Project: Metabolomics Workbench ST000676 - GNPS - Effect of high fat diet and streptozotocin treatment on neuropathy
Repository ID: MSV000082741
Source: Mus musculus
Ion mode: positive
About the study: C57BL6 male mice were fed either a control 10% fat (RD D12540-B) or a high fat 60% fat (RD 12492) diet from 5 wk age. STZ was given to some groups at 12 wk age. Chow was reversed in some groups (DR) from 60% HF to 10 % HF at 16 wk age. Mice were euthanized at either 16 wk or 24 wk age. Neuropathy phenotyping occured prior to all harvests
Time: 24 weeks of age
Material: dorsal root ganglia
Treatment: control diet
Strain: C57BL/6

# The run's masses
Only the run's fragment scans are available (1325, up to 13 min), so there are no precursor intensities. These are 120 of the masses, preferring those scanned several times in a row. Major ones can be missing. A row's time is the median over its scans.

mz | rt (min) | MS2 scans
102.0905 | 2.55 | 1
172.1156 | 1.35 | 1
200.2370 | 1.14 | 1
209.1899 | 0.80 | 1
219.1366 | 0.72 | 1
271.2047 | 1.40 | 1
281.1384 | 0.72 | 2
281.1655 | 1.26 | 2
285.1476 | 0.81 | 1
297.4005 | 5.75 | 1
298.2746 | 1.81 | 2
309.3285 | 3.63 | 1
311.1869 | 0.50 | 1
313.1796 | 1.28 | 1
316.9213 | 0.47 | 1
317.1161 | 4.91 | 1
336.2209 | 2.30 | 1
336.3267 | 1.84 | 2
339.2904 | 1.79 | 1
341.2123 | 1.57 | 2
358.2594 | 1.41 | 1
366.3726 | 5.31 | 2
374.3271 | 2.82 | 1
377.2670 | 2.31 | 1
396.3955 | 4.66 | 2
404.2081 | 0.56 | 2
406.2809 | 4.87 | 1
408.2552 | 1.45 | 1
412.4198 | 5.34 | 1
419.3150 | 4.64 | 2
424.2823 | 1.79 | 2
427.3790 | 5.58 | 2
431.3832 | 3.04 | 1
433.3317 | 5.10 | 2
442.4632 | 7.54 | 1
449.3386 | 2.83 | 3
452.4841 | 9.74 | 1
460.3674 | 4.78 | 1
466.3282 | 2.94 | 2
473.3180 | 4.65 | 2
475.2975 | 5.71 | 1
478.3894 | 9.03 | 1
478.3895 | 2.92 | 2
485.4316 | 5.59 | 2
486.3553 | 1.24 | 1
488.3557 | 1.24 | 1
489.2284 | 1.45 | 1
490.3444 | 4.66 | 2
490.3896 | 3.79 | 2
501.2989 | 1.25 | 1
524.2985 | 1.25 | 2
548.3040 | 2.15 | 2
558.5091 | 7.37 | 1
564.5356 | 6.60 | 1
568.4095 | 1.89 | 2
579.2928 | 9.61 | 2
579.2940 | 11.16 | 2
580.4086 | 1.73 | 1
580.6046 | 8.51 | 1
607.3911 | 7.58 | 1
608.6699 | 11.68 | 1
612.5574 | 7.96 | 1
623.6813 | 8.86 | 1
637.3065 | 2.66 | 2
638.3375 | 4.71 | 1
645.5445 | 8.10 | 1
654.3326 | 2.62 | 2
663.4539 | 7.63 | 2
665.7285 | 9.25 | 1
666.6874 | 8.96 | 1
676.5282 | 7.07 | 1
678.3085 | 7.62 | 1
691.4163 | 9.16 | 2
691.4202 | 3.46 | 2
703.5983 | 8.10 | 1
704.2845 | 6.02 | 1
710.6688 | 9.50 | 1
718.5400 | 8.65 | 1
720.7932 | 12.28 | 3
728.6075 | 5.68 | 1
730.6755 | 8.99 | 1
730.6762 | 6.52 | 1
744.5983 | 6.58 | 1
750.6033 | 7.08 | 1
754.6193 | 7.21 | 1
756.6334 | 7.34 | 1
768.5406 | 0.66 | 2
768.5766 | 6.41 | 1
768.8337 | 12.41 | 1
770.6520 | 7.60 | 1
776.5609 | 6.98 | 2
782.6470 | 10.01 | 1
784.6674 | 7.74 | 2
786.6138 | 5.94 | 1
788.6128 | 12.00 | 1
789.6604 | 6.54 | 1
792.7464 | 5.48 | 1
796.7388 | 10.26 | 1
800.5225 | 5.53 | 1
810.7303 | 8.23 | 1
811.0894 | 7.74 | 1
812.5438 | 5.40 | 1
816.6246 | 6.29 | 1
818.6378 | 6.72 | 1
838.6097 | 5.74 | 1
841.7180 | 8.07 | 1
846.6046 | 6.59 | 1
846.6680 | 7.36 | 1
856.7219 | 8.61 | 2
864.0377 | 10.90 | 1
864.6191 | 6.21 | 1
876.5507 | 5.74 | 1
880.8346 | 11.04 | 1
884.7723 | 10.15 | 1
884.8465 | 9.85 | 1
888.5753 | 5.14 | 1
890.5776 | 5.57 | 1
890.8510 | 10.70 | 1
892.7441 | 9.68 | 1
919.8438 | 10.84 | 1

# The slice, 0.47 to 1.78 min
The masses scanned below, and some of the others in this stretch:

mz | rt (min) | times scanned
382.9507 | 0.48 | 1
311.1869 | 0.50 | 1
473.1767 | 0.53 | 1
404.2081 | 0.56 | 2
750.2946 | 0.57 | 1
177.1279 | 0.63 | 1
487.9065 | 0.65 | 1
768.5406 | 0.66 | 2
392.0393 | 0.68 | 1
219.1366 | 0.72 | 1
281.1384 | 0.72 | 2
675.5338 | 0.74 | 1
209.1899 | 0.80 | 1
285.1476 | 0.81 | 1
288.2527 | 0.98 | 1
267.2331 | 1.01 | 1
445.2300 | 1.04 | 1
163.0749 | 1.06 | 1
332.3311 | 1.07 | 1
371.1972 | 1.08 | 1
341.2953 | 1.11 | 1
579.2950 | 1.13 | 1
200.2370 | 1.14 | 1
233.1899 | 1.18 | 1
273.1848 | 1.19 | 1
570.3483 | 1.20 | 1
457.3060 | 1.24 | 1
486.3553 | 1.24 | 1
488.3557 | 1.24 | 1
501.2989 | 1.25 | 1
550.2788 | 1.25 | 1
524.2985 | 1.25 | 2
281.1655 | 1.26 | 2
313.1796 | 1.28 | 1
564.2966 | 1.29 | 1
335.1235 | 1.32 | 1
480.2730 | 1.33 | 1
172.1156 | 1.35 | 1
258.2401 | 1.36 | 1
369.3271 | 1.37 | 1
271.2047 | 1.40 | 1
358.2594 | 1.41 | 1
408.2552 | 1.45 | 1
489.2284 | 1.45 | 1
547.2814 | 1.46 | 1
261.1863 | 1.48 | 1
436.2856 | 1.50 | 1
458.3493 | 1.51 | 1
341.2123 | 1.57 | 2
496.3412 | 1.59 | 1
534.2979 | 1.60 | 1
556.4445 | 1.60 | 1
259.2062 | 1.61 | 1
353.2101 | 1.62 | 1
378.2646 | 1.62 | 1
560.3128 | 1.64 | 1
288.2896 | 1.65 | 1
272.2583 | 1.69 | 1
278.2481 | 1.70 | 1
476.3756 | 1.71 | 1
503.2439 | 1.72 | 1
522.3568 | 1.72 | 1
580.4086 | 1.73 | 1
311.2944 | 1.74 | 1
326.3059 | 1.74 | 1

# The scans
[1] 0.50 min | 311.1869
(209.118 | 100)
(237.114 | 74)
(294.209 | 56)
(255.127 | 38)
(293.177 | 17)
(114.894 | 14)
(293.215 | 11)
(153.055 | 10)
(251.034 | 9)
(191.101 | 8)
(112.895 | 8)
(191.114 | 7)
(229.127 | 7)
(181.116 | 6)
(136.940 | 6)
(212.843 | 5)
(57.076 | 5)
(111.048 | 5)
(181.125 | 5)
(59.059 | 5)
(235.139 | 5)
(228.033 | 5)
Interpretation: Tentative composition C17H27O5+. A better scan would help confirm this.

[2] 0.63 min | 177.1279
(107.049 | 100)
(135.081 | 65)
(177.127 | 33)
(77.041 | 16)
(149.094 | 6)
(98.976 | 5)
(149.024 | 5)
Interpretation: Composition C12H17O+; not identified further. Estimated probability 1.00.
Annotated peaks:
m/z 107.049 C7H7O+ (C5H10 lost)
m/z 135.081 C9H11O+ (C3H6 lost)
m/z 177.127 C12H17O+ precursor
Possible structures for C12H16O [M+H]+ (probability):
0.09 1-but-3-enyl-4-ethoxybenzene, C=CCCc1ccc(OCC)cc1
0.03 6-propan-2-yl-3,4-dihydro-2H-chromene, CC(C)c1ccc2c(c1)CCCO2
0.88 not listed

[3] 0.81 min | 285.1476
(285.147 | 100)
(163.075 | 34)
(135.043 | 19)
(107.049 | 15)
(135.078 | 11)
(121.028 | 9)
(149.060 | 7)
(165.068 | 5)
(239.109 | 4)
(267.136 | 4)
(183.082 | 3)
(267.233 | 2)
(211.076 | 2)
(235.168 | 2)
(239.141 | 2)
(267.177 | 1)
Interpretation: C18H21O3+; most likely C18H20O3 as [M+H]+. No structure assigned. Estimated probability 0.95.
Annotated peaks:
m/z 107.049 C7H7O+
m/z 121.028 C7H5O2+
m/z 135.043 C8H7O2+
m/z 149.060 C9H9O2+
m/z 163.075 C10H11O2+
m/z 183.082 C13H11O+
m/z 211.076 C14H11O2+ (C4H10O lost)
m/z 239.141 C17H19O+ (CH2O2 lost)
m/z 267.136 C18H19O2+ (H2O lost)
m/z 285.147 C18H21O3+ precursor
Possible structures for C18H20O3 [M+H]+ (probability):
0.15 1,2-bis(4-ethoxyphenyl)ethanone, CCOc1ccc(CC(=O)c2ccc(OCC)cc2)cc1
0.09 2,2-bis(4-ethoxyphenyl)acetaldehyde, CCOc1ccc(C(C=O)c2ccc(OCC)cc2)cc1
0.76 not listed

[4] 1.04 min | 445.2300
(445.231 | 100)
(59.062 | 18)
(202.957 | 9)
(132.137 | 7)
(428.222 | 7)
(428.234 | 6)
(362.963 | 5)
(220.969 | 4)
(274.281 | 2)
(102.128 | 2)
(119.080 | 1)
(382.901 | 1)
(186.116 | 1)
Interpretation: Fragments with one fitting formula: 132.137 C7H18NO+, 102.128 C6H16N+. No confident formula. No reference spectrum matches.

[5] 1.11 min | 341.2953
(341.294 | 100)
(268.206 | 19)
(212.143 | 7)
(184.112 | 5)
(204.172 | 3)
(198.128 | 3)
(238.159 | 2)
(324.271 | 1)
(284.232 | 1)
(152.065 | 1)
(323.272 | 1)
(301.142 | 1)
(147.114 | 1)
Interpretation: C23H37N2+; most likely C23H36N2 as [M+H]+. No structure assigned. Estimated probability 0.94.
Annotated peaks:
m/z 184.112 C13H14N+
m/z 198.128 C14H16N+
m/z 212.143 C15H18N+
m/z 268.206 C19H26N+ (C4H11N lost)
m/z 324.271 C23H34N+ (NH3 lost)
m/z 341.294 C23H37N2+ precursor
Possible structures for C23H36N2 [M+H]+ (probability):
0.06 CC1(C)CC=C(c2cc(C3CC(C)(C)NC(C)(C)C3)ccc2N)CC1
0.04 CCCCN=C1C(Nc2c(C(C)C)cccc2C(C)C)=C(C)CC1C
0.90 not listed

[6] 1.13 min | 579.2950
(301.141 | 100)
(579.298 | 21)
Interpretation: Tentative composition C32H44NaO8+. A better scan would help confirm this. Estimated probability 0.88.

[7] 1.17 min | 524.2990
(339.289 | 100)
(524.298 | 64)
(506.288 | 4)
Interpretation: Composition C24H47NO9P+; not identified further. Estimated probability 1.00. Class: Glycerophospholipids.
Annotated peaks:
m/z 339.289 C21H39O3+
m/z 506.288 C24H45NO8P+ (H2O lost)
m/z 524.298 C24H47NO9P+ precursor

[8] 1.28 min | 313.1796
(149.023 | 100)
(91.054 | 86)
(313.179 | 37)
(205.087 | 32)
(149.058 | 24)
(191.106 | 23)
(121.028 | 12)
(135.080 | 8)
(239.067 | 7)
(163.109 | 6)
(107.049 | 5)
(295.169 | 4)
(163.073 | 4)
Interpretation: Composition C20H25O3+; not identified further. Estimated probability 0.98.
Annotated peaks:
m/z 91.054 C7H7+
m/z 107.049 C7H7O+
m/z 121.028 C7H5O2+
m/z 135.080 C9H11O+
m/z 149.023 C8H5O3+
m/z 191.106 C12H15O2+
m/z 205.087 C12H13O3+
m/z 295.169 C20H23O2+ (H2O lost)
m/z 313.179 C20H25O3+ precursor

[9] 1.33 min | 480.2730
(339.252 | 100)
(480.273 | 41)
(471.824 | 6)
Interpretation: Composition C22H43NO8P+; not identified further. Estimated probability 0.95. Class: Glycerophospholipids.
Annotated peaks:
m/z 339.252 C20H35O4+
m/z 480.273 C22H43NO8P+ precursor

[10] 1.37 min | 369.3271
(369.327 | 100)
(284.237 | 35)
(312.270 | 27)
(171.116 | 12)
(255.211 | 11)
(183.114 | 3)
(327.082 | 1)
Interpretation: C25H41N2+; most likely C25H40N2 as [M+H]+. No structure assigned. Estimated probability 0.88.
Annotated peaks:
m/z 171.116 C13H15+
m/z 255.211 C19H27+
m/z 284.237 C20H30N+ (C5H11N lost)
m/z 312.270 C22H34N+ (C3H7N lost)
m/z 369.327 C25H41N2+ precursor

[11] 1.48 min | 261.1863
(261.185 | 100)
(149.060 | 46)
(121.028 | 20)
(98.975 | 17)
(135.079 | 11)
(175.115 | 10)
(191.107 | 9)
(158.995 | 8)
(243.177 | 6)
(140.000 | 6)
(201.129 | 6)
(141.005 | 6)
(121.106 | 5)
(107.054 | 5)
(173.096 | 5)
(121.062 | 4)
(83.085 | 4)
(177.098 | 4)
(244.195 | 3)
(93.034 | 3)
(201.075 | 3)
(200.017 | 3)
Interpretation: Composition C17H25O2+; not identified further. Estimated probability 0.99.
Annotated peaks:
m/z 83.085 C6H11+
m/z 93.034 C6H5O+
m/z 121.028 C7H5O2+
m/z 135.079 C9H11O+
m/z 149.060 C9H9O2+
m/z 173.096 C12H13O+ (C5H12O lost)
m/z 191.107 C12H15O2+ (C5H10 lost)
m/z 201.129 C14H17O+ (C3H8O lost)
m/z 261.185 C17H25O2+ precursor

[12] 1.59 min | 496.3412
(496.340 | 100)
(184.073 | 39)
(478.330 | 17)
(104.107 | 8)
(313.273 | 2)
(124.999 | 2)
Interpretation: [M+H]+ of LPC 16:0, C24H50NO7P (rule-based lipid annotation).
Annotated peaks:
m/z 104.107 C5H14NO+
m/z 124.999 C2H6O4P+
m/z 184.073 C5H15NO4P+
m/z 313.273 C19H37O3+
m/z 478.330 C24H49NO6P+ (H2O lost)
m/z 496.340 C24H51NO7P+ precursor

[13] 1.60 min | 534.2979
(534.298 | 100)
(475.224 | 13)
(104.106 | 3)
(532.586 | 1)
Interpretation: Elutes with scan 12, and together they fit one molecule, C24H50NO7P, as [M+H]+ there and [M+K]+ here. That would make the ion C24H50KNO7P+.
Annotated peaks:
m/z 104.106 C5H14NO+
m/z 475.224 C21H41KO7P+ (C3H9N lost)
m/z 534.298 C24H50KNO7P+ precursor

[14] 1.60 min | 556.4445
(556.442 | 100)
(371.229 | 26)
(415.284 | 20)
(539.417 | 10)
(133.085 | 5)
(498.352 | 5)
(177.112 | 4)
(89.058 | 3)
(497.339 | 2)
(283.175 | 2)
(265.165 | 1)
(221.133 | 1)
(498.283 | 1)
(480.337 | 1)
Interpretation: Likely Octaethylene glycol monododecyl ether, CCCCCCCCCCCCOCCOCCOCCOCCOCCOCCOCCOCCO or a close isomer (C28H58O9, [M+NH4]+). Estimated probability 0.72. Class: Organooxygen compounds.
Annotated peaks:
m/z 89.058 C4H9O2+
m/z 133.085 C6H13O3+
m/z 177.112 C8H17O4+
m/z 221.133 C17H17+
m/z 265.165 C12H25O6+
m/z 283.175 C12H27O7+
m/z 371.229 C16H35O9+
m/z 539.417 C28H59O9+ (NH3 lost)
m/z 556.442 C28H62NO9+ precursor

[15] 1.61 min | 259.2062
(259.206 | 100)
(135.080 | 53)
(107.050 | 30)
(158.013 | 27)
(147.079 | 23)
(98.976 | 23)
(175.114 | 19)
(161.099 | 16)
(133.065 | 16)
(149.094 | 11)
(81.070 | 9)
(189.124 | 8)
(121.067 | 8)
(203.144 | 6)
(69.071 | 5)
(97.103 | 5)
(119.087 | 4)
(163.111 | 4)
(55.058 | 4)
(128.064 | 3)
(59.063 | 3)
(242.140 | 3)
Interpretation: Tentative composition C18H27O+. A better scan would help confirm this.

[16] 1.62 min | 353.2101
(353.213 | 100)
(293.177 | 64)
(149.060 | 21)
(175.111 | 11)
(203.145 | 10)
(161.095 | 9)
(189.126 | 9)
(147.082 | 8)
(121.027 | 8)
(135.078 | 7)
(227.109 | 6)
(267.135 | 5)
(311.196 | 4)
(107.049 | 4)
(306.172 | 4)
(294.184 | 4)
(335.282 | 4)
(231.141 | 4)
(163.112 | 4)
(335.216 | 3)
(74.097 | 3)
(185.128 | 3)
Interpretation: Tentative composition C23H29O3+. A better scan would help confirm this.

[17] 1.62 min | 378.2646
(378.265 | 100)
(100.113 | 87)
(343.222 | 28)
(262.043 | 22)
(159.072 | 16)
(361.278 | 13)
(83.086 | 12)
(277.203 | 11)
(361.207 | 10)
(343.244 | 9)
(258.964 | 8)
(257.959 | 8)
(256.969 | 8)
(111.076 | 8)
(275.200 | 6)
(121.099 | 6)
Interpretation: Tentative composition C22H36NO4+. Estimated probability 0.66.
Annotated peaks:
m/z 83.086 C6H11+
m/z 100.113 C6H14N+
m/z 275.200 C18H27O2+
m/z 378.265 C22H36NO4+ precursor

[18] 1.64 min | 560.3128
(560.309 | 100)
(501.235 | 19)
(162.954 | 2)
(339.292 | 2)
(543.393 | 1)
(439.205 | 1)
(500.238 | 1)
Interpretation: A weak lead: LPC 18:1, C26H52NO7P, [M+K]+. A better scan would help confirm this. Estimated probability 0.69.
Annotated peaks:
m/z 162.954 C2H5KO4P+
m/z 501.235 C23H43KO7P+ (C3H9N lost)
m/z 560.309 C26H52KNO7P+ precursor

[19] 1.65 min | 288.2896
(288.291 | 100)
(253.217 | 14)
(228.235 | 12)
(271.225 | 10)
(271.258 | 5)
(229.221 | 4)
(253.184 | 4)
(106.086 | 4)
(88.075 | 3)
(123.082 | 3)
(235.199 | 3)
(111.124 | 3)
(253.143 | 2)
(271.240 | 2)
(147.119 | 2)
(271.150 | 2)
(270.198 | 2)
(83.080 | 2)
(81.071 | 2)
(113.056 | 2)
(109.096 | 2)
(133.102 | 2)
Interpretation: Tentative composition C17H38NO2+.

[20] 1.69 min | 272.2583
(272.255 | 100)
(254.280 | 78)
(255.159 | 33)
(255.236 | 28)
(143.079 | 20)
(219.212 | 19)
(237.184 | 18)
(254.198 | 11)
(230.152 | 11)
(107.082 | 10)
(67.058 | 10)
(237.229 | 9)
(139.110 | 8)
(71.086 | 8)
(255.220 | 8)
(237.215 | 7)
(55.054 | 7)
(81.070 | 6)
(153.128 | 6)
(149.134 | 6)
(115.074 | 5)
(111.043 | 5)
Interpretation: Tentative composition C16H34NO2+.

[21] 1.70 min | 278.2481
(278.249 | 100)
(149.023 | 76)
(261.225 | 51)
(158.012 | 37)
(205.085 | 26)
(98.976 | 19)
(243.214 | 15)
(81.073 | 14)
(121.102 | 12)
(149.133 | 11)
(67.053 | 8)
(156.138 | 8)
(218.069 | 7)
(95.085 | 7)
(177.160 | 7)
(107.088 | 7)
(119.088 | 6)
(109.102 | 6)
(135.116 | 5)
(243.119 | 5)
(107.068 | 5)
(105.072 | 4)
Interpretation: Fragments with one fitting formula: 149.133 C11H17+, 135.116 C10H15+, 121.102 C9H13+, 109.102 C8H13+. No confident formula. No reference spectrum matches.

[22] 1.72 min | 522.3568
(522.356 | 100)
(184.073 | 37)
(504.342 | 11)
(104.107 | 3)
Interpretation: Elutes with scan 18, and together they fit one molecule, C26H52NO7P, as [M+K]+ there and [M+H]+ here. [M+H]+ of LPC 18:1, C26H52NO7P (rule-based lipid annotation).
Annotated peaks:
m/z 104.107 C5H14NO+
m/z 184.073 C5H15NO4P+
m/z 504.342 C26H51NO6P+ (H2O lost)
m/z 522.356 C26H53NO7P+ precursor

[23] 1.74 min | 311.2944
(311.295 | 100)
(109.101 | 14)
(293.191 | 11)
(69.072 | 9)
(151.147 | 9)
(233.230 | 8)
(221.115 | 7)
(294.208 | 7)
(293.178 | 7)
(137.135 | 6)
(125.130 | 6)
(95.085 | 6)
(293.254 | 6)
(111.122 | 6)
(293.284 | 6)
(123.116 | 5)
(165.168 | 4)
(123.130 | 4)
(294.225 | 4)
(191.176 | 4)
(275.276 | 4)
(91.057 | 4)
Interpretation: Composition C20H39O2+; not identified further.

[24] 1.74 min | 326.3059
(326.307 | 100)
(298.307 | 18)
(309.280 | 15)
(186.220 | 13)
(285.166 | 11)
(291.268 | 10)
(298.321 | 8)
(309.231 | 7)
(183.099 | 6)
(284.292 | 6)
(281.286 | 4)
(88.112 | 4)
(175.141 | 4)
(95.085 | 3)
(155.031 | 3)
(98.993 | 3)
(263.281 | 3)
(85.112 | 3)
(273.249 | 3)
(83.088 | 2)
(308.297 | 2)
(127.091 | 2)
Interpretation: Composition C20H40NO2+; not identified further.

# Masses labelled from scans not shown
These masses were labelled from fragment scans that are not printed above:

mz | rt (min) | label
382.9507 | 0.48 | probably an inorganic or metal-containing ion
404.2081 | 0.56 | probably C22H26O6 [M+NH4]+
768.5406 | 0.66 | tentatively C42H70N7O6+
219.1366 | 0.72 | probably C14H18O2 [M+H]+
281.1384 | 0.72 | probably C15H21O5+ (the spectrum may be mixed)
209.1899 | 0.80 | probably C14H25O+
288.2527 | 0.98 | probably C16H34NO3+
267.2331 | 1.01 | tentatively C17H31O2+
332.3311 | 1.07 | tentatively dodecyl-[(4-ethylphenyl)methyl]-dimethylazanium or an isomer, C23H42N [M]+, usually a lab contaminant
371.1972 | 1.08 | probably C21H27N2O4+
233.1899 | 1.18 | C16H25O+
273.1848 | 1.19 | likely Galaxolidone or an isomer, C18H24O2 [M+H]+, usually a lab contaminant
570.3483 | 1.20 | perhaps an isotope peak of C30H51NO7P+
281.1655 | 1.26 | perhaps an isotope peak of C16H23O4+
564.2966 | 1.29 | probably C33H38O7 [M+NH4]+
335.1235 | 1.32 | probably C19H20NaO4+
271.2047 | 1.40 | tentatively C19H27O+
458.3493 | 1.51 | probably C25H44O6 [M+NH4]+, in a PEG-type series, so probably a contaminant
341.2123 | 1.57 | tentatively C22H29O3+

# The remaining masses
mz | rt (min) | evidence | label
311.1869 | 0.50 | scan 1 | tentatively C17H27O5+
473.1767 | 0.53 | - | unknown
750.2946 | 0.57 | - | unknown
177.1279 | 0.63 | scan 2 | C12H17O+
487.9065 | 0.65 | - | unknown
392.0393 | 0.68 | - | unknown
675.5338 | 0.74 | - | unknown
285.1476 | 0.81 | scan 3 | probably C18H20O3 [M+H]+
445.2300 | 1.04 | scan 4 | unknown
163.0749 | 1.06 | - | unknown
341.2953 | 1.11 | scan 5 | probably C23H36N2 [M+H]+
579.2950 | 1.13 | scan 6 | tentatively C32H44NaO8+
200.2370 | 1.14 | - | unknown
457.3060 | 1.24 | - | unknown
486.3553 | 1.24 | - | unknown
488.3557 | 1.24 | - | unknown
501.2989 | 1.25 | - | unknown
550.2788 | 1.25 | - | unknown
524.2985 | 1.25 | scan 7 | C24H47NO9P+
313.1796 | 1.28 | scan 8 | C20H25O3+
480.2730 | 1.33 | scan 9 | C22H43NO8P+
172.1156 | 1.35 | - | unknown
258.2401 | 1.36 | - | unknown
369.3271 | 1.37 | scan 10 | probably C25H40N2 [M+H]+
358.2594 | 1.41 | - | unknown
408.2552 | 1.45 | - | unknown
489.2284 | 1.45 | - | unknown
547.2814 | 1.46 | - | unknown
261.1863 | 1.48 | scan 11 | C17H25O2+
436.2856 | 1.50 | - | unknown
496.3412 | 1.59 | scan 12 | LPC 16:0, C24H50NO7P [M+H]+
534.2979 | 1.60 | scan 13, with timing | probably [M+K]+ of the molecule that gives 496.3412 (LPC 16:0)
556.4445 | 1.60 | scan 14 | likely Octaethylene glycol monododecyl ether or an isomer, C28H58O9 [M+NH4]+, usually a lab contaminant
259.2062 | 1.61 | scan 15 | tentatively C18H27O+
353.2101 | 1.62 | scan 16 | tentatively C23H29O3+
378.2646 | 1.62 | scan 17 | tentatively C22H36NO4+
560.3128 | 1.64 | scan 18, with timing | probably [M+K]+ of the molecule that gives 522.3568 (LPC 18:1)
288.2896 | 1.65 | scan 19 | tentatively C17H38NO2+
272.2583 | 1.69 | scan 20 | tentatively C16H34NO2+
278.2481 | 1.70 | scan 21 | unknown
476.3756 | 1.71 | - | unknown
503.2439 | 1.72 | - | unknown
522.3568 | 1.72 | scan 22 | LPC 18:1, C26H52NO7P [M+H]+
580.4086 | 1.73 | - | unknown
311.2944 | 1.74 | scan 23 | probably C20H39O2+
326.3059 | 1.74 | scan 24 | probably C20H40NO2+

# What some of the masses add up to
- At 1.59 min, 2 masses probably come from one molecule, LPC 16:0 (C24H50NO7P): 496.3412 [M+H]+ and 534.2979 [M+K]+.
- At 1.72 min, 2 masses probably come from one molecule, LPC 18:1 (C26H52NO7P): 522.3568 [M+H]+ and 560.3128 [M+K]+.